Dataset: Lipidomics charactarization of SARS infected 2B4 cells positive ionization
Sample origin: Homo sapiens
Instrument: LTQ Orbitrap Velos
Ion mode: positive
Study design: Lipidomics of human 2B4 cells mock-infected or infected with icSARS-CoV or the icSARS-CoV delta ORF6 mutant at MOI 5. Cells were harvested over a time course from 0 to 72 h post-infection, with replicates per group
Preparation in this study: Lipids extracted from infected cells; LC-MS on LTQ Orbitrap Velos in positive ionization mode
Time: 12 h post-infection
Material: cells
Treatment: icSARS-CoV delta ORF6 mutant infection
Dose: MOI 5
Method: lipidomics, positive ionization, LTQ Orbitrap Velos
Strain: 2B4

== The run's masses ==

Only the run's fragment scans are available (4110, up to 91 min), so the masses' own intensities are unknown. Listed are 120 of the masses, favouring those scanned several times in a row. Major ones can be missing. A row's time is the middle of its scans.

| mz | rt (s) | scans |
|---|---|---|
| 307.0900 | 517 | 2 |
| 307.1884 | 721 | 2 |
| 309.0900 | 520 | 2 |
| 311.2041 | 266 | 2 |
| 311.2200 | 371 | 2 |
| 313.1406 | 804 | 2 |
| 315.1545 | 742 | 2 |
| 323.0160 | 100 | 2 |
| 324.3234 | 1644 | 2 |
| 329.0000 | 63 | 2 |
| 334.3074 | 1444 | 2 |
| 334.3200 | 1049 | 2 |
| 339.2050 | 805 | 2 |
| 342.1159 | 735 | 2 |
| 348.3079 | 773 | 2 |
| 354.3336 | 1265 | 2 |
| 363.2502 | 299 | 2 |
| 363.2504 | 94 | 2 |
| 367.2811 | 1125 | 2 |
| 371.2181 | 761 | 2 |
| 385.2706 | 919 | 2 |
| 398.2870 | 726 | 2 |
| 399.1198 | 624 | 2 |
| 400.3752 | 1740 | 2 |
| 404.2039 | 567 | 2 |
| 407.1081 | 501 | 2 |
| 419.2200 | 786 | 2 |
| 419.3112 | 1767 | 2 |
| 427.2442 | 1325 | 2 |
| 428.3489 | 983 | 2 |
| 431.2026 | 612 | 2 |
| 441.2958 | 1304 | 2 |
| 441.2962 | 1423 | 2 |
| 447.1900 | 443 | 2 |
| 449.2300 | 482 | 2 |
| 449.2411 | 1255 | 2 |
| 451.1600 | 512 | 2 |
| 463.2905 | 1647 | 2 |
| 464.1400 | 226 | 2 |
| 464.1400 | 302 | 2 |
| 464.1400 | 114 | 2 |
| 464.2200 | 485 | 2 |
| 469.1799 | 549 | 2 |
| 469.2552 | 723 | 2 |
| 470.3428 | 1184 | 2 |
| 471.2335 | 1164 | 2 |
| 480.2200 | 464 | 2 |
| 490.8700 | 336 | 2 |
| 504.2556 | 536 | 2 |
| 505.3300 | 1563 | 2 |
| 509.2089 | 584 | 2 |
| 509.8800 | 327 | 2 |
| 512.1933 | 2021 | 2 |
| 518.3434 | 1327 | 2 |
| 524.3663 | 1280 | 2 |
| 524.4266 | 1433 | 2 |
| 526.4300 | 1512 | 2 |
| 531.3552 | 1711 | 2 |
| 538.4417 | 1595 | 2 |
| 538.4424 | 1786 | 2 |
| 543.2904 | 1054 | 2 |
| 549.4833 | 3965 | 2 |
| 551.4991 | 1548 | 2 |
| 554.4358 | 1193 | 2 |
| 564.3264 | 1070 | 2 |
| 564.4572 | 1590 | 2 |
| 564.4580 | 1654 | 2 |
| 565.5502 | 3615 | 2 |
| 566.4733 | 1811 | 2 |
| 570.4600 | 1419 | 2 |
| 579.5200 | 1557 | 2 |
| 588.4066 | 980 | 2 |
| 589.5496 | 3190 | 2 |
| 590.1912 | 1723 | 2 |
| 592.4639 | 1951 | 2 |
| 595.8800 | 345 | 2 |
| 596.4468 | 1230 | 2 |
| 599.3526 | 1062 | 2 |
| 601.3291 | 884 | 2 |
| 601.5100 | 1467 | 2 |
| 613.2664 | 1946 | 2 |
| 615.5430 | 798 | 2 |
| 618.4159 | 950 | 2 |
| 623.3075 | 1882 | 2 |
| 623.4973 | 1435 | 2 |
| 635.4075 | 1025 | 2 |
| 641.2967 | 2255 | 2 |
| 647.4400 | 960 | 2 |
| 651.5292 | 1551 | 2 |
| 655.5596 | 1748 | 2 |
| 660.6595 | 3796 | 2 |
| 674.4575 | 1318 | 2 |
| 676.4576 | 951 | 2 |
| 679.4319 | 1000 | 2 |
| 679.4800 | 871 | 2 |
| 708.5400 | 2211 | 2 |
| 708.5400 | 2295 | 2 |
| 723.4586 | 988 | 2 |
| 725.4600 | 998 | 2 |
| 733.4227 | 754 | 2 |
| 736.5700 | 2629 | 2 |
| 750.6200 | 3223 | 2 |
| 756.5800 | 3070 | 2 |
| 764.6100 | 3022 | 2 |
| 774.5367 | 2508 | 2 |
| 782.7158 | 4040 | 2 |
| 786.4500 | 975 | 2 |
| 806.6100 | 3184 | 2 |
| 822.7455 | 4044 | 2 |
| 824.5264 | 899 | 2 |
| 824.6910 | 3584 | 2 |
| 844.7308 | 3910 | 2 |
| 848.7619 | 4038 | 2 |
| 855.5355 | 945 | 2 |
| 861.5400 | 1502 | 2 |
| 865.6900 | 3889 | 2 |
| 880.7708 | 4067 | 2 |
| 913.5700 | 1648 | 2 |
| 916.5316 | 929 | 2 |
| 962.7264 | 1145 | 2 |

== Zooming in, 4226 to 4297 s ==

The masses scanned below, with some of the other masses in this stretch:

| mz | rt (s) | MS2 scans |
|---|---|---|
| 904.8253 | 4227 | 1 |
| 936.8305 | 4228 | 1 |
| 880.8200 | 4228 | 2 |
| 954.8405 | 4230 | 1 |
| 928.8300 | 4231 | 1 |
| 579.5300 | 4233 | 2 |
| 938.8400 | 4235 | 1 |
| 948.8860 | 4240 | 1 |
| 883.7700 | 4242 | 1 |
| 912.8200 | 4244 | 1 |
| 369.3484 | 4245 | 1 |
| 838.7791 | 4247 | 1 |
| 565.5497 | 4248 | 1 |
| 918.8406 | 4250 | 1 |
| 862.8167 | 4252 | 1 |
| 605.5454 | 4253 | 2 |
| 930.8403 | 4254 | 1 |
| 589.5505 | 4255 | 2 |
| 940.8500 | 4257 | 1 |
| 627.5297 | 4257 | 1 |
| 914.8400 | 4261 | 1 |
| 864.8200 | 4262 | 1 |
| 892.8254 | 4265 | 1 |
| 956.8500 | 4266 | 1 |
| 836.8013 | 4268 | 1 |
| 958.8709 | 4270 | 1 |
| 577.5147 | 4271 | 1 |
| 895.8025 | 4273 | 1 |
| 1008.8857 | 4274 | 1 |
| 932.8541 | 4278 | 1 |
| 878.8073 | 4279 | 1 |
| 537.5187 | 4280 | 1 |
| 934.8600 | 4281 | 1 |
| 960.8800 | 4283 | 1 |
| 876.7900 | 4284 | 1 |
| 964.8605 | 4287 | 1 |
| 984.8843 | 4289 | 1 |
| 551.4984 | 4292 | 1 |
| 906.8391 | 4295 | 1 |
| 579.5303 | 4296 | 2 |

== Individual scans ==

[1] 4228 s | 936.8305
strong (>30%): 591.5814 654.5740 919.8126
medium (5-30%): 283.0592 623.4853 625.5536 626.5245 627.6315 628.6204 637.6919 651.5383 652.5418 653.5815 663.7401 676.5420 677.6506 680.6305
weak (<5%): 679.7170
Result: Ion formula probably C61H110NO5+.
Peak assignments: m/z 591.5814 C43H75+ | m/z 625.5536 C42H73O3+ | m/z 626.5245 C41H70O4+• | m/z 628.6204 C39H82NO4+ | m/z 653.5815 C44H77O3+ | m/z 654.5740 C43H76NO3+ | m/z 680.6305 C46H82NO2+

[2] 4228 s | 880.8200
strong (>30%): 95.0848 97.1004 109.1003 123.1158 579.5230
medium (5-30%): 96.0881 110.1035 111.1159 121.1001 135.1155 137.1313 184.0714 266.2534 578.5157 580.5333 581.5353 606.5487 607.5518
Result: Precursor ion composition C55H110NO6+; no structure assigned.
Peak assignments: m/z 95.0848 C7H11+ | m/z 97.1004 C7H13+ | m/z 109.1003 C8H13+ | m/z 111.1159 C8H15+ | m/z 121.1001 C9H13+ | m/z 123.1158 C9H15+ | m/z 135.1155 C10H15+ | m/z 137.1313 C10H17+

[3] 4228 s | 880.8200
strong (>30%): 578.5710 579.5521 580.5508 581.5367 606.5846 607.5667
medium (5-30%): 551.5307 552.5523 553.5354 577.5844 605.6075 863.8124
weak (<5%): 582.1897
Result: Ion formula probably C55H108NO6+. What was isolated is the M+2 isotope of that ion.

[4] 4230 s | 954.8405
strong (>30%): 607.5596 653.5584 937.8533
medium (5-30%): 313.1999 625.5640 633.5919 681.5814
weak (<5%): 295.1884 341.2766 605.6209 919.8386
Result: Ion formula C61H112NO6+; adduct and structure open.

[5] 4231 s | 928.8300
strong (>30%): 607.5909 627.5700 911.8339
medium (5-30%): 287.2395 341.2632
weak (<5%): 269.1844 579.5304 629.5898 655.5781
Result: Ion formula probably C59H110NO6+.

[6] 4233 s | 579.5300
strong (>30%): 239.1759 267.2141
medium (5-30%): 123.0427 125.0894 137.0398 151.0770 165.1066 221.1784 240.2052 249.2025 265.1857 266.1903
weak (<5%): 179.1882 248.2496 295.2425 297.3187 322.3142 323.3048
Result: Ion formula C37H71O4+; adduct and structure open. A better scan would help confirm this.

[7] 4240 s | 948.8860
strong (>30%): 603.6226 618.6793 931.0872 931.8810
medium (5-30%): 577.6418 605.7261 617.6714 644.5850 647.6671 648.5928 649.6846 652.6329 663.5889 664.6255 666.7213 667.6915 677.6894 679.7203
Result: Ion formula probably C60H118NO6+.

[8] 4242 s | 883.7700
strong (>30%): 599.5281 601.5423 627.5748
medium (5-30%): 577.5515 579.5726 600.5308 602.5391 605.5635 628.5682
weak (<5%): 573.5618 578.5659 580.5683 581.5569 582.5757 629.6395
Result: Ion formula probably C55H104NaO6+. A better scan would help confirm this.

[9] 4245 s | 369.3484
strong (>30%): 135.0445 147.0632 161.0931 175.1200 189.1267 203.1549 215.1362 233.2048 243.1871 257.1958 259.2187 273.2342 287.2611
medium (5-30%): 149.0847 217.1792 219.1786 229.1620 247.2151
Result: Ion formula C27H45+; adduct and structure open. A better scan would help confirm this. Much of the strong signal is not assigned to this ion.

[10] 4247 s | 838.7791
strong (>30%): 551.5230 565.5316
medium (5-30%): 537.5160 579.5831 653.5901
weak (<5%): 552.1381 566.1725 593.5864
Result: Ion formula C52H104NO6+; adduct and structure open. A better scan would help confirm this.

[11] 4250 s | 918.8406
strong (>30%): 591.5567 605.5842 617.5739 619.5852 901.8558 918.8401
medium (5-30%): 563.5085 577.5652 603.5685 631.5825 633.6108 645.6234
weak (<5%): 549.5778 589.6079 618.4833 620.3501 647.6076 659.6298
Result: Ion formula probably C58H112NO6+.
Peak assignments: m/z 603.5685 C40H75O3+ | m/z 605.5842 C40H77O3+ | m/z 631.5825 C38H79O6+ | m/z 633.6108 C42H81O3+ | m/z 918.8401 precursor

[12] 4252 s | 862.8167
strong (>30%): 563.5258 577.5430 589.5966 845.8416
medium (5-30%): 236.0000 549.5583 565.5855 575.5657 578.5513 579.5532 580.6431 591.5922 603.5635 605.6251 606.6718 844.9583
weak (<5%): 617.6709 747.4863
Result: Ion formula probably C55H108NO5+. A better scan would help confirm this.

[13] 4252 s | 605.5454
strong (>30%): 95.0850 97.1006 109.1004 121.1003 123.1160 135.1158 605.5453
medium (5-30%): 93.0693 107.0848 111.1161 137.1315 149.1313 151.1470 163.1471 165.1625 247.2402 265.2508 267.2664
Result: Ion C39H73O4+, likely [M+H-H2O]+ of C39H74O5; structure open. Class: Glycerolipids.
Peak assignments: m/z 93.0693 C7H9+ | m/z 95.0850 C7H11+ | m/z 97.1006 C7H13+ | m/z 107.0848 C8H11+ | m/z 109.1004 C8H13+ | m/z 111.1161 C8H15+ | m/z 121.1003 C9H13+ | m/z 123.1160 C9H15+ | m/z 135.1158 C10H15+ | m/z 137.1315 C10H17+ | m/z 149.1313 C11H17+ | m/z 151.1470 C11H19+ | m/z 163.1471 C12H19+ | m/z 165.1625 C12H21+ | m/z 247.2402 C18H31+ | m/z 265.2508 C18H33O+ | m/z 267.2664 C18H35O+ | m/z 605.5453 precursor

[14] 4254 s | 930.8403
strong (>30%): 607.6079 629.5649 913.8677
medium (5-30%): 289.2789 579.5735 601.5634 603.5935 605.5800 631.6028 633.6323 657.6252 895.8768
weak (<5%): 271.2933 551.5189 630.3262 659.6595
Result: Ion C59H112NO6+, likely [M+NH4]+ of C59H108O6; structure open.

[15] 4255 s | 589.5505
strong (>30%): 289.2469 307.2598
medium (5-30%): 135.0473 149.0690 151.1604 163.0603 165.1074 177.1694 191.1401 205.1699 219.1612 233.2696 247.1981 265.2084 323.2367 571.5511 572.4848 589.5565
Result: Ion formula probably C39H73O3+. A better scan would help confirm this.
Peak assignments: m/z 307.2598 C20H35O2+ | m/z 589.5565 precursor

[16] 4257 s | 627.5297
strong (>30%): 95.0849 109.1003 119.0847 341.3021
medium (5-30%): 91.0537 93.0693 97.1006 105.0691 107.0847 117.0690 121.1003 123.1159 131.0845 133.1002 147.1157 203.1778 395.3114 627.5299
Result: Ion C41H71O4+, likely [M+H-H2O]+ of C41H72O5; structure open. Class: Glycerolipids.
Peak assignments: m/z 91.0537 C7H7+ | m/z 93.0693 C7H9+ | m/z 95.0849 C7H11+ | m/z 97.1006 C7H13+ | m/z 105.0691 C8H9+ | m/z 107.0847 C8H11+ | m/z 109.1003 C8H13+ | m/z 117.0690 C9H9+ | m/z 119.0847 C9H11+ | m/z 121.1003 C9H13+ | m/z 123.1159 C9H15+ | m/z 131.0845 C10H11+ | m/z 133.1002 C10H13+ | m/z 147.1157 C11H15+ | m/z 203.1778 C15H23+ | m/z 341.3021 C21H41O3+ | m/z 395.3114 C24H43O4+ | m/z 627.5299 precursor

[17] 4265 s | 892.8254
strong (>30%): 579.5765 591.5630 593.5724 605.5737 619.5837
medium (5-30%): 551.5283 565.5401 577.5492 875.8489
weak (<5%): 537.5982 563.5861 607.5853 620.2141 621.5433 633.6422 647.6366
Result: Ion formula probably C56H110NO6+.

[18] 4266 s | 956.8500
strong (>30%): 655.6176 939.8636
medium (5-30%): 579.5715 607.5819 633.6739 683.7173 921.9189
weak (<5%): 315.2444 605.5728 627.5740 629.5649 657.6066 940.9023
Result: Ion formula probably C61H114NO6+. A better scan would help confirm this.

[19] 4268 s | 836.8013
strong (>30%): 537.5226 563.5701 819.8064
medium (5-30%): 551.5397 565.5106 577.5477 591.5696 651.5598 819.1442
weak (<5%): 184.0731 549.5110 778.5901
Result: Ion formula probably C53H106NO5+.
Peak assignments: m/z 537.5226 C35H69O3+ | m/z 563.5701 C38H75O2+ | m/z 591.5696 C39H75O3+

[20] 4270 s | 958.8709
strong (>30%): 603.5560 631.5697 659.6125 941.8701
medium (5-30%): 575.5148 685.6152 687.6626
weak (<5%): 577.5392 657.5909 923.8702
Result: Ion formula probably C61H116NO6+.
Peak assignments: m/z 603.5560 C39H73NO3+• | m/z 659.6125 C40H83O6+ | m/z 687.6626 C46H87O3+ | m/z 941.8701 C61H115NO5+•

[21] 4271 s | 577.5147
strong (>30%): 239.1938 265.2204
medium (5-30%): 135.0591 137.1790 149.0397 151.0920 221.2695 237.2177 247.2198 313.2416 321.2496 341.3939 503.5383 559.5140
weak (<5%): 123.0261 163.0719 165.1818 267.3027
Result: Ion formula C37H69O4+; adduct and structure open. A better scan would help confirm this.

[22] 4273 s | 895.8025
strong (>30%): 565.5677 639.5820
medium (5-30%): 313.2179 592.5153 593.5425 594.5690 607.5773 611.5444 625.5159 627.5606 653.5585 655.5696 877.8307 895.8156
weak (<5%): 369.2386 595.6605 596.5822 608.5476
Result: Ion C59H107O5+, likely [M+H]+ of C59H106O5; structure open. Class: Glycerolipids. A better scan would help confirm this.
Peak assignments: m/z 369.2386 C24H33O3+ | m/z 565.5677 C41H73+ | m/z 594.5690 C42H74O+• | m/z 607.5773 C43H75O+ | m/z 625.5159 C41H69O4+

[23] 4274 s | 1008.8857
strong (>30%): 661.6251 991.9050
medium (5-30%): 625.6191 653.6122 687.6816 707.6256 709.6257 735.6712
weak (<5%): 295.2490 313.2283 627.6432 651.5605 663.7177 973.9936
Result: Ion formula probably C65H118NO6+.

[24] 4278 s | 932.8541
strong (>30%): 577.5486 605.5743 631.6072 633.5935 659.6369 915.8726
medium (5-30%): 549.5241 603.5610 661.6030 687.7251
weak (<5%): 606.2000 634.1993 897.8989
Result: Ion formula probably C59H114NO6+.

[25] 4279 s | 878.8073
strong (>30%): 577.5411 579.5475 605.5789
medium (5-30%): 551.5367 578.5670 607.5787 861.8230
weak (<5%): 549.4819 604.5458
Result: Ion formula probably C55H108NO6+. A better scan would help confirm this.

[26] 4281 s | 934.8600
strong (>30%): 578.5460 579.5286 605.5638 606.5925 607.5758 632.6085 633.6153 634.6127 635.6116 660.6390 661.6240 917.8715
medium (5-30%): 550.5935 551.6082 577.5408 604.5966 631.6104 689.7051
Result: Ion formula probably C59H114NO6+. What was isolated is the M+2 isotope of that ion.

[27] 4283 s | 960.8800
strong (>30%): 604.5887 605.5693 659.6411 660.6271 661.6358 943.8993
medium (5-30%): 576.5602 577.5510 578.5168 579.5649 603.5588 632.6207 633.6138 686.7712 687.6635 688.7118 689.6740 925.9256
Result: Ion formula C61H116NO6+; adduct and structure open. What was isolated is the M+2 isotope of that ion.

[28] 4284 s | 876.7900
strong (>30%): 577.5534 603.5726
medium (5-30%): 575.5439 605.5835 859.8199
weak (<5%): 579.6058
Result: Ion formula probably C55H106NO6+.
Peak assignments: m/z 577.5534 C38H73O3+ | m/z 605.5835 C40H77O3+

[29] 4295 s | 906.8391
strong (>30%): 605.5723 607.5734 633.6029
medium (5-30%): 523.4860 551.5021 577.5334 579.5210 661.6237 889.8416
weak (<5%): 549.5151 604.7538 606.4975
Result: Ion formula C57H112NO6+; adduct and structure open.
Peak assignments: m/z 551.5021 C35H67O4+

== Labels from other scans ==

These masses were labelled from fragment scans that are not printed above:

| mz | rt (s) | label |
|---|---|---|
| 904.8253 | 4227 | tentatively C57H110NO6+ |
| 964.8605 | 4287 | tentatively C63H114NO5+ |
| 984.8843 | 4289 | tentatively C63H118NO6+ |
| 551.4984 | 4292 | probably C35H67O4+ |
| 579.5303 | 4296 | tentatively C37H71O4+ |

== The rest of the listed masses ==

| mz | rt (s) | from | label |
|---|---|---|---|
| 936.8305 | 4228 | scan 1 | tentatively C61H110NO5+ |
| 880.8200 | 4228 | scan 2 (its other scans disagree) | C55H110NO6+ |
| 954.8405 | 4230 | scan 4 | probably C61H112NO6+ |
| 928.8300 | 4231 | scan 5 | tentatively C59H110NO6+ |
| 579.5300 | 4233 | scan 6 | probably C37H71O4+ |
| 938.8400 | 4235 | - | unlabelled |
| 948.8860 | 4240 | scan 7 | tentatively C60H118NO6+ |
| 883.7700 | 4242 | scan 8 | tentatively C55H104NaO6+ |
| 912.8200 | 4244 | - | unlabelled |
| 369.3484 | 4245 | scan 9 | probably C27H45+ (the spectrum may be mixed) |
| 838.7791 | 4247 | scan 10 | probably C52H104NO6+ |
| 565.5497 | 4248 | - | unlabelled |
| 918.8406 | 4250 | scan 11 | tentatively C58H112NO6+ |
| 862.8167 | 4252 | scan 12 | tentatively C55H108NO5+ |
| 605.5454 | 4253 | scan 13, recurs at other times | probably C39H74O5 [M+H-H2O]+ (perhaps background, or a peak's tail) |
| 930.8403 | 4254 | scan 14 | probably C59H108O6 [M+NH4]+ |
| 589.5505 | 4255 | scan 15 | tentatively C39H73O3+ |
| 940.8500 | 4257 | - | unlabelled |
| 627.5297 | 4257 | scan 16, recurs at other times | probably C41H72O5 [M+H-H2O]+ (perhaps background, or a peak's tail) |
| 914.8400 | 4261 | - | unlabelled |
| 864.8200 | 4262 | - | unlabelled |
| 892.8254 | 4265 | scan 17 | tentatively C56H110NO6+ |
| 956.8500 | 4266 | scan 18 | tentatively C61H114NO6+ |
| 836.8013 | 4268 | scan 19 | tentatively C53H106NO5+ |
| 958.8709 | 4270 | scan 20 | tentatively C61H116NO6+ |
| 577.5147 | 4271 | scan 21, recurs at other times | probably C37H69O4+ (perhaps background, or a peak's tail) |
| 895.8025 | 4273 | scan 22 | probably C59H106O5 [M+H]+ |
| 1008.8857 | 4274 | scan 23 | tentatively C65H118NO6+ |
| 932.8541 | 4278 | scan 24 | tentatively C59H114NO6+ |
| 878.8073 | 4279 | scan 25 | tentatively C55H108NO6+ |
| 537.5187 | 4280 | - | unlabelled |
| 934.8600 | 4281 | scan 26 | perhaps an isotope peak of C59H114NO6+ |
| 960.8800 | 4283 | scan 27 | perhaps an isotope peak of C61H116NO6+ |
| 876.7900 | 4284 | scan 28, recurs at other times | tentatively C55H106NO6+ (perhaps background, or a peak's tail) |
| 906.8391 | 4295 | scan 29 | C57H112NO6+ |